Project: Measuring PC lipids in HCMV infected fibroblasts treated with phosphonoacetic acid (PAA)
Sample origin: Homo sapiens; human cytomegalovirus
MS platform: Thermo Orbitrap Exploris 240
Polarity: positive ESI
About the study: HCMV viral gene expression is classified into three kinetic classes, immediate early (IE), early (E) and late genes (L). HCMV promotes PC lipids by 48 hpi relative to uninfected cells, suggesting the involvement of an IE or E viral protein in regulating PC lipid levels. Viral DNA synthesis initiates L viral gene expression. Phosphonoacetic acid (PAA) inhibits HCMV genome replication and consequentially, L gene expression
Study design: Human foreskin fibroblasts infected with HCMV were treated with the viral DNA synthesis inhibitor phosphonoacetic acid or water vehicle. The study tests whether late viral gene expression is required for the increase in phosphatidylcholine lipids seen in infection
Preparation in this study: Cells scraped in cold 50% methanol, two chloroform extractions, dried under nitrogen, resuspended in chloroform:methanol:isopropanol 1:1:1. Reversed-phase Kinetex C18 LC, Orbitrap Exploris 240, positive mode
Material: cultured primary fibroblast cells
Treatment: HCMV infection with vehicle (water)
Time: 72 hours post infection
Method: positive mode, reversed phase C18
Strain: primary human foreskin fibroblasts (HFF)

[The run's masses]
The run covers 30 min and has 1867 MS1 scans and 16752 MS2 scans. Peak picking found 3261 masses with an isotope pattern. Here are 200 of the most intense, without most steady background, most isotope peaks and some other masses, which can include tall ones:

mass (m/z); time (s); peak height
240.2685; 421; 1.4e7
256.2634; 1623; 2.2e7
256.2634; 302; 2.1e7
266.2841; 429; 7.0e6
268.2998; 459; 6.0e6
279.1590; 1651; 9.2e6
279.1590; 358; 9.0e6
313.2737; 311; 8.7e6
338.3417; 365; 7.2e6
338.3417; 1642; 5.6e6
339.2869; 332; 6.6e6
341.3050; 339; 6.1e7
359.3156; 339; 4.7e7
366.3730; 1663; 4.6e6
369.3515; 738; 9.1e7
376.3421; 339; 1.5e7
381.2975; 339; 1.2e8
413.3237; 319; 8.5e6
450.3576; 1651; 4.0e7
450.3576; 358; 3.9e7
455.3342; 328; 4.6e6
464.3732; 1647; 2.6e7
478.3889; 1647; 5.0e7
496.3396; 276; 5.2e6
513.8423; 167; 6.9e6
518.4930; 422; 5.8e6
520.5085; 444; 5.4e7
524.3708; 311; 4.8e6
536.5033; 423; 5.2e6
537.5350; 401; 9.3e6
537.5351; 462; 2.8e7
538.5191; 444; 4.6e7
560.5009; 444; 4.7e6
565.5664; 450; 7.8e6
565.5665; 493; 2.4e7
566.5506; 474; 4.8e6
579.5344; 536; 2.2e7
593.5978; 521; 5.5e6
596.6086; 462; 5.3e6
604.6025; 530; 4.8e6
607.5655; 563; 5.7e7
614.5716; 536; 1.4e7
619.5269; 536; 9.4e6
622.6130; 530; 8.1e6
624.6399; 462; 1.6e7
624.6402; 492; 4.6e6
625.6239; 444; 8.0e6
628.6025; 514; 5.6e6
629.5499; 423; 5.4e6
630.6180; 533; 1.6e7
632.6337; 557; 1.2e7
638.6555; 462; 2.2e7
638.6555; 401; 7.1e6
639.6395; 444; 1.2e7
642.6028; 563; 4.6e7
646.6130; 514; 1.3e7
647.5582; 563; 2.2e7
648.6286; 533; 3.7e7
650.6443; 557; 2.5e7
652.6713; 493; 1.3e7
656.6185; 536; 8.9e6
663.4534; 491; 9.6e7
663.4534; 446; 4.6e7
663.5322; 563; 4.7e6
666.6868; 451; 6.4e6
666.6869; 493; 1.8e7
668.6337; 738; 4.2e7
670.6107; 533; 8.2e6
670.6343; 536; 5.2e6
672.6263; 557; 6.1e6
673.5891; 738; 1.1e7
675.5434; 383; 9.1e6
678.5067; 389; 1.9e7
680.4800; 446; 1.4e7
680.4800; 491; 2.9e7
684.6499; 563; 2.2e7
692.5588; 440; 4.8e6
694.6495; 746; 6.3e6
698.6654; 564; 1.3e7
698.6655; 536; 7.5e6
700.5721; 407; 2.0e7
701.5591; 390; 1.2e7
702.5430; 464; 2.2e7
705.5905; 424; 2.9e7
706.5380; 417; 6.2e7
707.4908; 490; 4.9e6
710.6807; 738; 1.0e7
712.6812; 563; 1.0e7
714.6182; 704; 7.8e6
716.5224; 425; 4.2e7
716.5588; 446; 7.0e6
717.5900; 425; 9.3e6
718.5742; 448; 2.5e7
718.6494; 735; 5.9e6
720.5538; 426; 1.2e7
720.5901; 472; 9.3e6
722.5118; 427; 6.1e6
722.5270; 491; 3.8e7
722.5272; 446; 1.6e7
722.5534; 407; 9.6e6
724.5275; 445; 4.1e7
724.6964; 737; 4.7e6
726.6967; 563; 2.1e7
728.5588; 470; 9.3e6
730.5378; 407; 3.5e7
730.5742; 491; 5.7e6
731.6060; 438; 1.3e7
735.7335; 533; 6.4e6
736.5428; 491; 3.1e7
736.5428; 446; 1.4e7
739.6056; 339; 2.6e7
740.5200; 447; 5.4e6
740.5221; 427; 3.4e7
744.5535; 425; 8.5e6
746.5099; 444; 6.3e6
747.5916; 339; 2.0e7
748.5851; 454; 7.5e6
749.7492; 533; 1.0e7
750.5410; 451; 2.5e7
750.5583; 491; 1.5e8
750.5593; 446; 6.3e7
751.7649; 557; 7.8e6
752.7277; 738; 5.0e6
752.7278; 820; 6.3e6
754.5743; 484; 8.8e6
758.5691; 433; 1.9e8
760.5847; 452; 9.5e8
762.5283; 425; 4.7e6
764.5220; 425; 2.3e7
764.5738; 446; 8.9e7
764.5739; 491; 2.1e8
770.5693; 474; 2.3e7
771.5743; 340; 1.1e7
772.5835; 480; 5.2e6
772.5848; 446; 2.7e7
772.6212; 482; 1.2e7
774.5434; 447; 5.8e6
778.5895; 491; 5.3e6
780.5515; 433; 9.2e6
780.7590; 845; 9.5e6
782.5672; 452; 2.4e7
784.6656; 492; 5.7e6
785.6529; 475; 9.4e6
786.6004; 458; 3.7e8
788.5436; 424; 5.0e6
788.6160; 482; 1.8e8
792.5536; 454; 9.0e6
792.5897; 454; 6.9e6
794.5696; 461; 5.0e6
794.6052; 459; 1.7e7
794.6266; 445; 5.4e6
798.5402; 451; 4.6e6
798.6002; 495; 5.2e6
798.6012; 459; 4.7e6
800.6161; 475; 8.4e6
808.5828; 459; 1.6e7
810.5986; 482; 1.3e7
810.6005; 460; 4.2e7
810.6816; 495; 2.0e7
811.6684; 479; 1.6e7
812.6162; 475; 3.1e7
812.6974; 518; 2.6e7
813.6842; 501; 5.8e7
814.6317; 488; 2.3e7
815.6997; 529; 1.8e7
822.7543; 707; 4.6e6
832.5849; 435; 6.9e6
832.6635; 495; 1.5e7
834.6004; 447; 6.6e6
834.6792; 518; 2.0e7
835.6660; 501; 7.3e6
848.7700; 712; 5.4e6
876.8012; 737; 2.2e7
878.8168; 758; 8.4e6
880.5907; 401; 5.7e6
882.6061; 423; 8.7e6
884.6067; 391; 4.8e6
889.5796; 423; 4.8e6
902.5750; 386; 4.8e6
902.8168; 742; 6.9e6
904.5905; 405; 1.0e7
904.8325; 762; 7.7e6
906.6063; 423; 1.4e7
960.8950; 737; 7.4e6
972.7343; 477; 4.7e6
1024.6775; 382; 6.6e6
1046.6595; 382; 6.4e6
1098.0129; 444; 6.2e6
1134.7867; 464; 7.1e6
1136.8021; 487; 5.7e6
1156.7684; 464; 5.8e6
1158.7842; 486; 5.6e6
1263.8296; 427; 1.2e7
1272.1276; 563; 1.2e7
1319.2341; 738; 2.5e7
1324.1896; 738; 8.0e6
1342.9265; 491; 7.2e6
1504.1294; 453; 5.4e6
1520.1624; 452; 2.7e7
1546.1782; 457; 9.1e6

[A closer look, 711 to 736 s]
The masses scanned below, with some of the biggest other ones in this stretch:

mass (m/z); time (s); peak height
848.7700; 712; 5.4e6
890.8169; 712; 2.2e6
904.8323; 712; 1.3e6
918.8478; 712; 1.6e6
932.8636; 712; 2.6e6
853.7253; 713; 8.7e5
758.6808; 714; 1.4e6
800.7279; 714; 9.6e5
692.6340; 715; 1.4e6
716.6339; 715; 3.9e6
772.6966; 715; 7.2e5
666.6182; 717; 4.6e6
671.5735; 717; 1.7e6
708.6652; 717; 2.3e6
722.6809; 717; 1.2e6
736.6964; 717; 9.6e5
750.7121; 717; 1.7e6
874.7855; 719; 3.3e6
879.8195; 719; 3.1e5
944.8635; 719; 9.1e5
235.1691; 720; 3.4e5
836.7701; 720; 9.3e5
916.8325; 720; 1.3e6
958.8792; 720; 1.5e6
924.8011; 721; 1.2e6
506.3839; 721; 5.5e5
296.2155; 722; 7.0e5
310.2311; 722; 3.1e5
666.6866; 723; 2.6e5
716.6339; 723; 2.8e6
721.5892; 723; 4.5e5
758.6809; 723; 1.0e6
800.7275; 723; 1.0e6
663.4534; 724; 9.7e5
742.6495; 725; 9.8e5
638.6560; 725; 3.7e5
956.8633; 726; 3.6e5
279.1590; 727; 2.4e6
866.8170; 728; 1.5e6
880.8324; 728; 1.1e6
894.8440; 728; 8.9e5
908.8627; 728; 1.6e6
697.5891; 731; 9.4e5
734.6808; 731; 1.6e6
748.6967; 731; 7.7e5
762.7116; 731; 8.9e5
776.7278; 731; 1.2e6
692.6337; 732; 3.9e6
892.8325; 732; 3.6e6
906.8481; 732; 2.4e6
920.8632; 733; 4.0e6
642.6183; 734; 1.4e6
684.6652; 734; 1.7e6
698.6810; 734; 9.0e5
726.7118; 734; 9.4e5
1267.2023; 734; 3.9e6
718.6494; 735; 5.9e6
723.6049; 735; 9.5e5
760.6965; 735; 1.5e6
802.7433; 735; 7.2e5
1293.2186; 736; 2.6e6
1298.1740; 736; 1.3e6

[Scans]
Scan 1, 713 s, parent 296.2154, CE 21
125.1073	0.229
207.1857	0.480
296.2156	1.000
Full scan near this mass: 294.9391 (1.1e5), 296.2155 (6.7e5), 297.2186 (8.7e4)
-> Tentative formulas, best first: C16H30N3S+, score 0.80. Top candidate: [M+H]+ of C16H29N3S. If C16H30N3S+: fragments: 207.1857 C13H23N2+, 125.1073 C7H13N2+.

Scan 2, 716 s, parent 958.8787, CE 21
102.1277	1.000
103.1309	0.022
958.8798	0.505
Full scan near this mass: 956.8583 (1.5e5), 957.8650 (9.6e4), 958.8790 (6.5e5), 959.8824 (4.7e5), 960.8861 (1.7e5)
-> Best ion formula, uncertain: C61H116NO6+. A better scan would help confirm this. Estimated probability 0.72.

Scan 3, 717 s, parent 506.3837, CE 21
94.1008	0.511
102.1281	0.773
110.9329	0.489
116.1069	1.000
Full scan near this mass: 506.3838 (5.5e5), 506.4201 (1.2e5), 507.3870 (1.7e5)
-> Assigned ions: 116.1069 C6H14NO+, 102.1281 C6H16N+. Best ion formula, uncertain: C30H52NO5+. Estimated probability 0.62.

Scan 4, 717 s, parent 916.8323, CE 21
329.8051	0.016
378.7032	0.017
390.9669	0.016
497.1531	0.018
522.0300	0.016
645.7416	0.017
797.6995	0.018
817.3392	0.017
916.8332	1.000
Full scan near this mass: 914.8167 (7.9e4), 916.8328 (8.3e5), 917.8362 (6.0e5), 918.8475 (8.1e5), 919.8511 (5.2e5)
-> Best ion formula, uncertain: C58H110NO6+.

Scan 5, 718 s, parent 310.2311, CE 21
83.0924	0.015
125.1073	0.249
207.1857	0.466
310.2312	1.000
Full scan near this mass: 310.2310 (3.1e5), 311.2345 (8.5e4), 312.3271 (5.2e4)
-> [M+H]+ of C17H31N3S; best candidate, uncertain: N,N'-dicyclohexylthiomorpholine-4-carboximidamide, C1CCC(N=C(NC2CCCCC2)N2CCSCC2)CC1. A better scan would help confirm this. Estimated probability 0.52.
Ranked candidates for C17H31N3S [M+H]+:
N,N'-dicyclohexylthiomorpholine-4-carboximidamide, C1CCC(N=C(NC2CCCCC2)N2CCSCC2)CC1 (0.52)
none of these (0.48)

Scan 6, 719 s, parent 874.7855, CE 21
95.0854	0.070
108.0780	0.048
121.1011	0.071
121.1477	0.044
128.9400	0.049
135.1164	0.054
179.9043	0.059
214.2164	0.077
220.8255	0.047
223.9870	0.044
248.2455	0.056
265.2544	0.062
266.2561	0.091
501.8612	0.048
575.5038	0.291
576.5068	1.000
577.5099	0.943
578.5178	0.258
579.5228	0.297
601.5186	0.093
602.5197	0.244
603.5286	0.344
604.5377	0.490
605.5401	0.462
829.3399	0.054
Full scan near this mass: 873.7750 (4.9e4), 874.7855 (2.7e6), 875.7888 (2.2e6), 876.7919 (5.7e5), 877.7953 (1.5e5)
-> Fragment formulas: 601.5186 C39H69O4+, 575.5038 C37H67O4+. Composition C55H104NO6+; not identified further.

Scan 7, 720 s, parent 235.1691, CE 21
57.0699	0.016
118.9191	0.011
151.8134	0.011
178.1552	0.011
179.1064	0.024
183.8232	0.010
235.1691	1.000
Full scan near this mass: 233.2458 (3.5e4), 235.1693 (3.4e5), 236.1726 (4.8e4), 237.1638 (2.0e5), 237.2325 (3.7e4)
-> Neutral losses: C4H8 to 179.1064. Fragments: 179.1064 C11H15O2+, 57.0699 C4H9+. Best ion formula, uncertain: C15H23O2+.

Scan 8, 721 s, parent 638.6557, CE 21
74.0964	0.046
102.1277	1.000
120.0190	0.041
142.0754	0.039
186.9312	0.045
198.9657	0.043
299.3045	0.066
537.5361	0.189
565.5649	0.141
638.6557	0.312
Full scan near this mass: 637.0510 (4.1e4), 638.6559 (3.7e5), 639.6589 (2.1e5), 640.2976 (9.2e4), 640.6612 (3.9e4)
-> Tentative formulas, best first: C40H84N3O2+, score 0.53. If C40H84N3O2+: assigned product ions: 565.5649 C36H73N2O2+, 537.5361 C34H69N2O2+, 102.1277 C6H16N+.

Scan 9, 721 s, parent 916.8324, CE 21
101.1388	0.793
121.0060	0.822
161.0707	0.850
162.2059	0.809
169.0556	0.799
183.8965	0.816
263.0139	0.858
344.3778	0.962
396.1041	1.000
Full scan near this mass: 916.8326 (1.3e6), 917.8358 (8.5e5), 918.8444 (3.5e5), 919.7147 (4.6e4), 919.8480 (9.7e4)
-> Best ion formula, uncertain: C58H110NO6+. Much of the strong signal is not assigned to this ion.

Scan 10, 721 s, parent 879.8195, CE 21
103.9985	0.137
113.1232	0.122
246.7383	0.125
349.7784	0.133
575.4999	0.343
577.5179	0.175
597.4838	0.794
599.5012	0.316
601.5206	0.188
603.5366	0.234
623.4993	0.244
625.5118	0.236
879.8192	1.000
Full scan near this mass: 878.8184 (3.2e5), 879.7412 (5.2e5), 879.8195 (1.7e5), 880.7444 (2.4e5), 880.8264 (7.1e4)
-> Best ion formula, uncertain: C55H108NO6+. The selected precursor is its M+1 isotope peak. The spectrum may be mixed.

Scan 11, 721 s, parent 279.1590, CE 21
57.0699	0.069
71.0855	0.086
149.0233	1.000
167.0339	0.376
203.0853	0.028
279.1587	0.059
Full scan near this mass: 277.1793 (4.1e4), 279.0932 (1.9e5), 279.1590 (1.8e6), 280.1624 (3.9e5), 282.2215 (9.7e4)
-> Fragment formulas: 167.0339 C8H7O4+, 149.0233 C8H5O3+, 71.0855 C5H11+, 57.0699 C4H9+. [M+H]+ of C16H22O4; best candidate, uncertain: MEHP, CCCCC(CC)COC(=O)c1ccccc1C(=O)O. Estimated probability 0.67. Likely class: Benzene and substituted derivatives.
Ranked candidates for C16H22O4 [M+H]+:
MEHP, CCCCC(CC)COC(=O)c1ccccc1C(=O)O (0.67)
Octyl hydrogen phthalate, CCCCCCCCOC(=O)c1ccccc1C(=O)O (0.04)
none of these (0.29)

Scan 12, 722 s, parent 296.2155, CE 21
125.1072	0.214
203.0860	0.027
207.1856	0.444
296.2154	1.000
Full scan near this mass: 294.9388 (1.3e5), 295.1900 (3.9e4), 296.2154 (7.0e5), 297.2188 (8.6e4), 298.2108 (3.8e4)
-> Assigned ions: 207.1856 C13H23N2+, 125.1072 C7H13N2+. Best ion formula, uncertain: C16H30N3S+. Estimated probability 0.52.

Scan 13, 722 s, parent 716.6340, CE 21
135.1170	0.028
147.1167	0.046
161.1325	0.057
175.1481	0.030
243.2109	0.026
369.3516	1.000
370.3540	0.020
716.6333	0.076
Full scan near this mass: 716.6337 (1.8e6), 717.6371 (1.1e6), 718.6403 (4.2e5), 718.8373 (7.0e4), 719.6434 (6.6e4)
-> Fragments: 369.3516 C27H45+, 161.1325 C12H17+, 147.1167 C11H15+. Lipid: CE 22:5 (C49H78O2, [M+NH4]+). Double-bond position and branching are not determined.

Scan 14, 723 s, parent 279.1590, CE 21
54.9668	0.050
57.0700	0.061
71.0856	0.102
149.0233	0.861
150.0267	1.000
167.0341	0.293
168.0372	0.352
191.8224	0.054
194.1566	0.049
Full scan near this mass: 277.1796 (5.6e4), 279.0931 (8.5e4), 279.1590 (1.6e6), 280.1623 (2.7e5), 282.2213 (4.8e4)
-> Assigned product ions: 167.0341 C8H7O4+, 149.0233 C8H5O3+, 71.0856 C5H11+. Ion C16H23O4+, likely [M+H]+ of C16H22O4; structure open. Much of the strong signal is not assigned to this ion.

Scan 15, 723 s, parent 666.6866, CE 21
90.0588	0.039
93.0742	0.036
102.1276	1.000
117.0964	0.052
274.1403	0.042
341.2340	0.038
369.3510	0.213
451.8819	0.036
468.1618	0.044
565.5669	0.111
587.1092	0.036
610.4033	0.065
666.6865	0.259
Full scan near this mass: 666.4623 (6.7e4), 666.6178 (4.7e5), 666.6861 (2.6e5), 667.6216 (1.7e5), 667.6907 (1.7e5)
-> Tentative formulas, best first: C42H88N3O2+, score 0.11. The spectrum may be mixed.

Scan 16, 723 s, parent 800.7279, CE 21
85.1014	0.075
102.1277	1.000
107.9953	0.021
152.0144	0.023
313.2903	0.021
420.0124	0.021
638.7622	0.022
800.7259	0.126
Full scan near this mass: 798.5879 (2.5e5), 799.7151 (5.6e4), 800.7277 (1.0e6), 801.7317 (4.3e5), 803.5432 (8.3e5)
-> Not annotated.

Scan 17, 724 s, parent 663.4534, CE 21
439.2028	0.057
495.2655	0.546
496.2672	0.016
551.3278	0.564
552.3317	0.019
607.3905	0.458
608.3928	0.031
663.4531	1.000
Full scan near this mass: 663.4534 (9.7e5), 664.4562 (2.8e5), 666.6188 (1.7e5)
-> Neutral losses: C4H8 to 607.3905. Fragment formulas: 607.3905 C38H56O4P+, 551.3278 C34H48O4P+, 495.2655 C30H40O4P+, 439.2028 C26H32O4P+. Likely Tris(2,4-di-tert-butylphenyl)phosphate, CC(C)(C)c1ccc(OP(=O)(Oc2ccc(C(C)(C)C)cc2C(C)(C)C)Oc2ccc(C(C)(C)C)cc2C(C)(C)C)c(C(C)(C)C)c1 (C42H63O4P, [M+H]+). Estimated probability 0.81. Likely class: Organic phosphoric acids and derivatives.
Ranked candidates for C42H63O4P [M+H]+:
Tris(2,4-di-tert-butylphenyl)phosphate, CC(C)(C)c1ccc(OP(=O)(Oc2ccc(C(C)(C)C)cc2C(C)(C)C)Oc2ccc(C(C)(C)C)cc2C(C)(C)C)c(C(C)(C)C)c1 (0.81)
none of these (0.19)

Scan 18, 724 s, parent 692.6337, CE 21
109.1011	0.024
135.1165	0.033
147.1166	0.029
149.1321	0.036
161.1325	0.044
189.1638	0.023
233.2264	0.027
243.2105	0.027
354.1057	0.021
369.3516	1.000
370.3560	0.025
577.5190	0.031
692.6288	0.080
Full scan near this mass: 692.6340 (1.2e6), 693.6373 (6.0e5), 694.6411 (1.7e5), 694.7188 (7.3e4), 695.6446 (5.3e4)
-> Fragments: 369.3516 C27H45+, 161.1325 C12H17+. Fragments are those of a cholesteryl ester. Mass fits CE 20:3, C47H78O2, as [M+NH4]+. The chain is known only by its carbons and double bonds.

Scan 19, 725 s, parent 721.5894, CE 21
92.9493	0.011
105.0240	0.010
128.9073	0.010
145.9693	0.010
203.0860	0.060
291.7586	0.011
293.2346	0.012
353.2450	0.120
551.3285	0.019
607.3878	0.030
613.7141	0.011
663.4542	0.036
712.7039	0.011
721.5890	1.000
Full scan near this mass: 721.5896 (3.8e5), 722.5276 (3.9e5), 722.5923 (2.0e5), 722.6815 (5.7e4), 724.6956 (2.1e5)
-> Appears at about the same time as scan 13, and the two masses fit one molecule, C49H78O2, as [M+NH4]+ there and [M+Na]+ here. A weak lead: CE 22:5, C49H78O2, [M+Na]+. Another ion of the same compound would help confirm this. Estimated probability 0.64.

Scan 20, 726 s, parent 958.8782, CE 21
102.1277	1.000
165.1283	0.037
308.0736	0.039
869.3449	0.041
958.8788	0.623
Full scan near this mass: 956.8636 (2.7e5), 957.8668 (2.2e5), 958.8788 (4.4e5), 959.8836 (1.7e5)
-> Best ion formula, uncertain: C61H116NO6+. A better scan would help confirm this. Estimated probability 0.72.

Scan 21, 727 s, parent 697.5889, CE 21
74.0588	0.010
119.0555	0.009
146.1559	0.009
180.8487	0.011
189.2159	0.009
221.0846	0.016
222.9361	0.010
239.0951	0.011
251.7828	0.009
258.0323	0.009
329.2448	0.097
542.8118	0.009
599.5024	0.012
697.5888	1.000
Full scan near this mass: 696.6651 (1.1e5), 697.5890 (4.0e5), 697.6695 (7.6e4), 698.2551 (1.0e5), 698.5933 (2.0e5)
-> Appears at about the same time as scan 18, and the two masses fit one molecule, C47H78O2, as [M+NH4]+ there and [M+Na]+ here. Likely the lipid CE 20:3 (C47H78O2, [M+Na]+). Another ion of the same compound would help confirm this. Estimated probability 0.85.

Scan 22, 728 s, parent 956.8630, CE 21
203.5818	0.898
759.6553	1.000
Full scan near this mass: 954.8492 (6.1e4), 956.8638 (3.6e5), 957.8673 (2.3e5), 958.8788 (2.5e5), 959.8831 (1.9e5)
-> Best ion formula, uncertain: C61H114NO6+. A better scan would help confirm this.

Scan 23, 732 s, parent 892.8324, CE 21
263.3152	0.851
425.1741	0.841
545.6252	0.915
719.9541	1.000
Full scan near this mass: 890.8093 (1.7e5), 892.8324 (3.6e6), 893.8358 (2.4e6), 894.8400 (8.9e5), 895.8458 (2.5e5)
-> Best ion formula, uncertain: C56H110NO6+. Much of the strong signal is not assigned to this ion.

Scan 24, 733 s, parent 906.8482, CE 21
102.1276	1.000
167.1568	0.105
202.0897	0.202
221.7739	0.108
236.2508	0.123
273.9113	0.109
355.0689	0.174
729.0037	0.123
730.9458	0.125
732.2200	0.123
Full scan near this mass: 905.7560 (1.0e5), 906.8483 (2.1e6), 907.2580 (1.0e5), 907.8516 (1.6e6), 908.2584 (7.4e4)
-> Best ion formula, uncertain: C57H112NO6+. Estimated probability 0.76.

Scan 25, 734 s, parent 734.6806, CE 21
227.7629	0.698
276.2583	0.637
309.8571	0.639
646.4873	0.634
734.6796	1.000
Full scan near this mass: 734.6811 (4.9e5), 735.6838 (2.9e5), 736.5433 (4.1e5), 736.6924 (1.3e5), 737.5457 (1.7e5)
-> Best ion formula, uncertain: C48H89NNaO2+. Another ion of the same compound would help confirm this. Much of the strong signal is not assigned to this ion.

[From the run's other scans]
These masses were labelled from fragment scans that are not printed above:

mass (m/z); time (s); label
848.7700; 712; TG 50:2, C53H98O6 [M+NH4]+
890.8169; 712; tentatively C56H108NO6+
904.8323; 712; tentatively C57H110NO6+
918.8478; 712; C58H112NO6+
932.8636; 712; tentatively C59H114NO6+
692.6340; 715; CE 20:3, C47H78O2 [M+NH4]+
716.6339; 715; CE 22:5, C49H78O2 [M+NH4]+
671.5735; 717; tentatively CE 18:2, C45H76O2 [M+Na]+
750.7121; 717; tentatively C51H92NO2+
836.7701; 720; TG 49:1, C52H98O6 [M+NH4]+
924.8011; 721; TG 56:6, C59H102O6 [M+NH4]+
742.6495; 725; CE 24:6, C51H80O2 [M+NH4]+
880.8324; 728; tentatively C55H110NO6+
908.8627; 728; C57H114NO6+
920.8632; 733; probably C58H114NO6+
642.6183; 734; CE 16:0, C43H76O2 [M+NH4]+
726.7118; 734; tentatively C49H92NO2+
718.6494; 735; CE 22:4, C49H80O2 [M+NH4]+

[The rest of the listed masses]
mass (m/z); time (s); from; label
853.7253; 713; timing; probably [M+Na]+ of the molecule that gives 848.7700 (TG 50:2)
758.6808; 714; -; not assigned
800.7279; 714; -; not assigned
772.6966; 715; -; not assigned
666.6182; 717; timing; probably [M+NH4]+ of the molecule that gives 671.5735 (tentatively CE 18:2)
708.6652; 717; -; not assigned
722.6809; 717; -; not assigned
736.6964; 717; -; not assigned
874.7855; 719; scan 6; probably C55H104NO6+
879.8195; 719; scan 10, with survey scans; probably an isotope peak of 878.8174
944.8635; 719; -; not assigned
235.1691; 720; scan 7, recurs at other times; tentatively C15H23O2+ (perhaps background, or a peak's tail)
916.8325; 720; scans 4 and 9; tentatively C58H110NO6+
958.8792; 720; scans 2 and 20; tentatively C61H116NO6+
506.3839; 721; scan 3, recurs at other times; tentatively C30H52NO5+ (perhaps background, or a peak's tail)
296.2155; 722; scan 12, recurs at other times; tentatively C16H30N3S+ (perhaps background, or a peak's tail)
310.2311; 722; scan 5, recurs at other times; tentatively N,N'-dicyclohexylthiomorpholine-4-carboximidamide, C17H31N3S [M+H]+ (perhaps background, or a peak's tail)
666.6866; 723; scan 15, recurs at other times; not assigned (perhaps background, or a peak's tail)
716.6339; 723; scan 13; CE 22:5, C49H78O2 [M+NH4]+
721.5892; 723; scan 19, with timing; probably [M+Na]+ of the molecule that gives 716.6339 (CE 22:5)
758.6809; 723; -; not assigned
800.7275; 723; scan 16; not assigned
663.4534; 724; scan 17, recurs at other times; likely Tris(2,4-di-tert-butylphenyl)phosphate, C42H63O4P [M+H]+, usually a lab contaminant (perhaps background, or a peak's tail)
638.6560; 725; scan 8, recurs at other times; not assigned (perhaps background, or a peak's tail)
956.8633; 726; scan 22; tentatively C61H114NO6+
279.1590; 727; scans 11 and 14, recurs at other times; tentatively MEHP, C16H22O4 [M+H]+, usually a lab contaminant (perhaps background, or a peak's tail)
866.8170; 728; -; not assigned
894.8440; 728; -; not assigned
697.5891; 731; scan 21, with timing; probably [M+Na]+ of the molecule that gives 692.6337 (CE 20:3)
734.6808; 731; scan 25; tentatively C48H89NNaO2+ (the spectrum may be mixed)
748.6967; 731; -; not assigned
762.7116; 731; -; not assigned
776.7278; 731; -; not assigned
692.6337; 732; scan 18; CE 20:3, C47H78O2 [M+NH4]+
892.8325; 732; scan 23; tentatively C56H110NO6+ (the spectrum may be mixed)
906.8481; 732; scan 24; tentatively C57H112NO6+
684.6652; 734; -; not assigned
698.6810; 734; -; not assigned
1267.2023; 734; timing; probably [2M+NH4]+ of the molecule that gives 642.6183 (CE 16:0)
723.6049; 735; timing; probably [M+Na]+ of the molecule that gives 718.6494 (CE 22:4)
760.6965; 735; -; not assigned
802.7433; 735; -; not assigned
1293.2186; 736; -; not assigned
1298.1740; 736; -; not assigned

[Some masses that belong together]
- At 712 s, 2 masses probably come from one molecule, TG 50:2 (C53H98O6): 848.7700 [M+NH4]+ and 853.7253 [M+Na]+.
- At 717 s, 2 masses probably come from one molecule, tentatively CE 18:2 (C45H76O2): 671.5735 [M+Na]+ and 666.6182 [M+NH4]+.
- At 723 s, 2 masses probably come from one molecule, CE 22:5 (C49H78O2): 716.6339 [M+NH4]+ and 721.5892 [M+Na]+.
- At 732 s, 2 masses probably come from one molecule, CE 20:3 (C47H78O2): 692.6337 [M+NH4]+ and 697.5891 [M+Na]+.
- At 734 s, 2 masses probably come from one molecule, CE 16:0 (C43H76O2): 642.6183 [M+NH4]+ and 1267.2023 [2M+NH4]+.
- At 735 s, 2 masses probably come from one molecule, CE 22:4 (C49H80O2): 718.6494 [M+NH4]+ and 723.6049 [M+Na]+.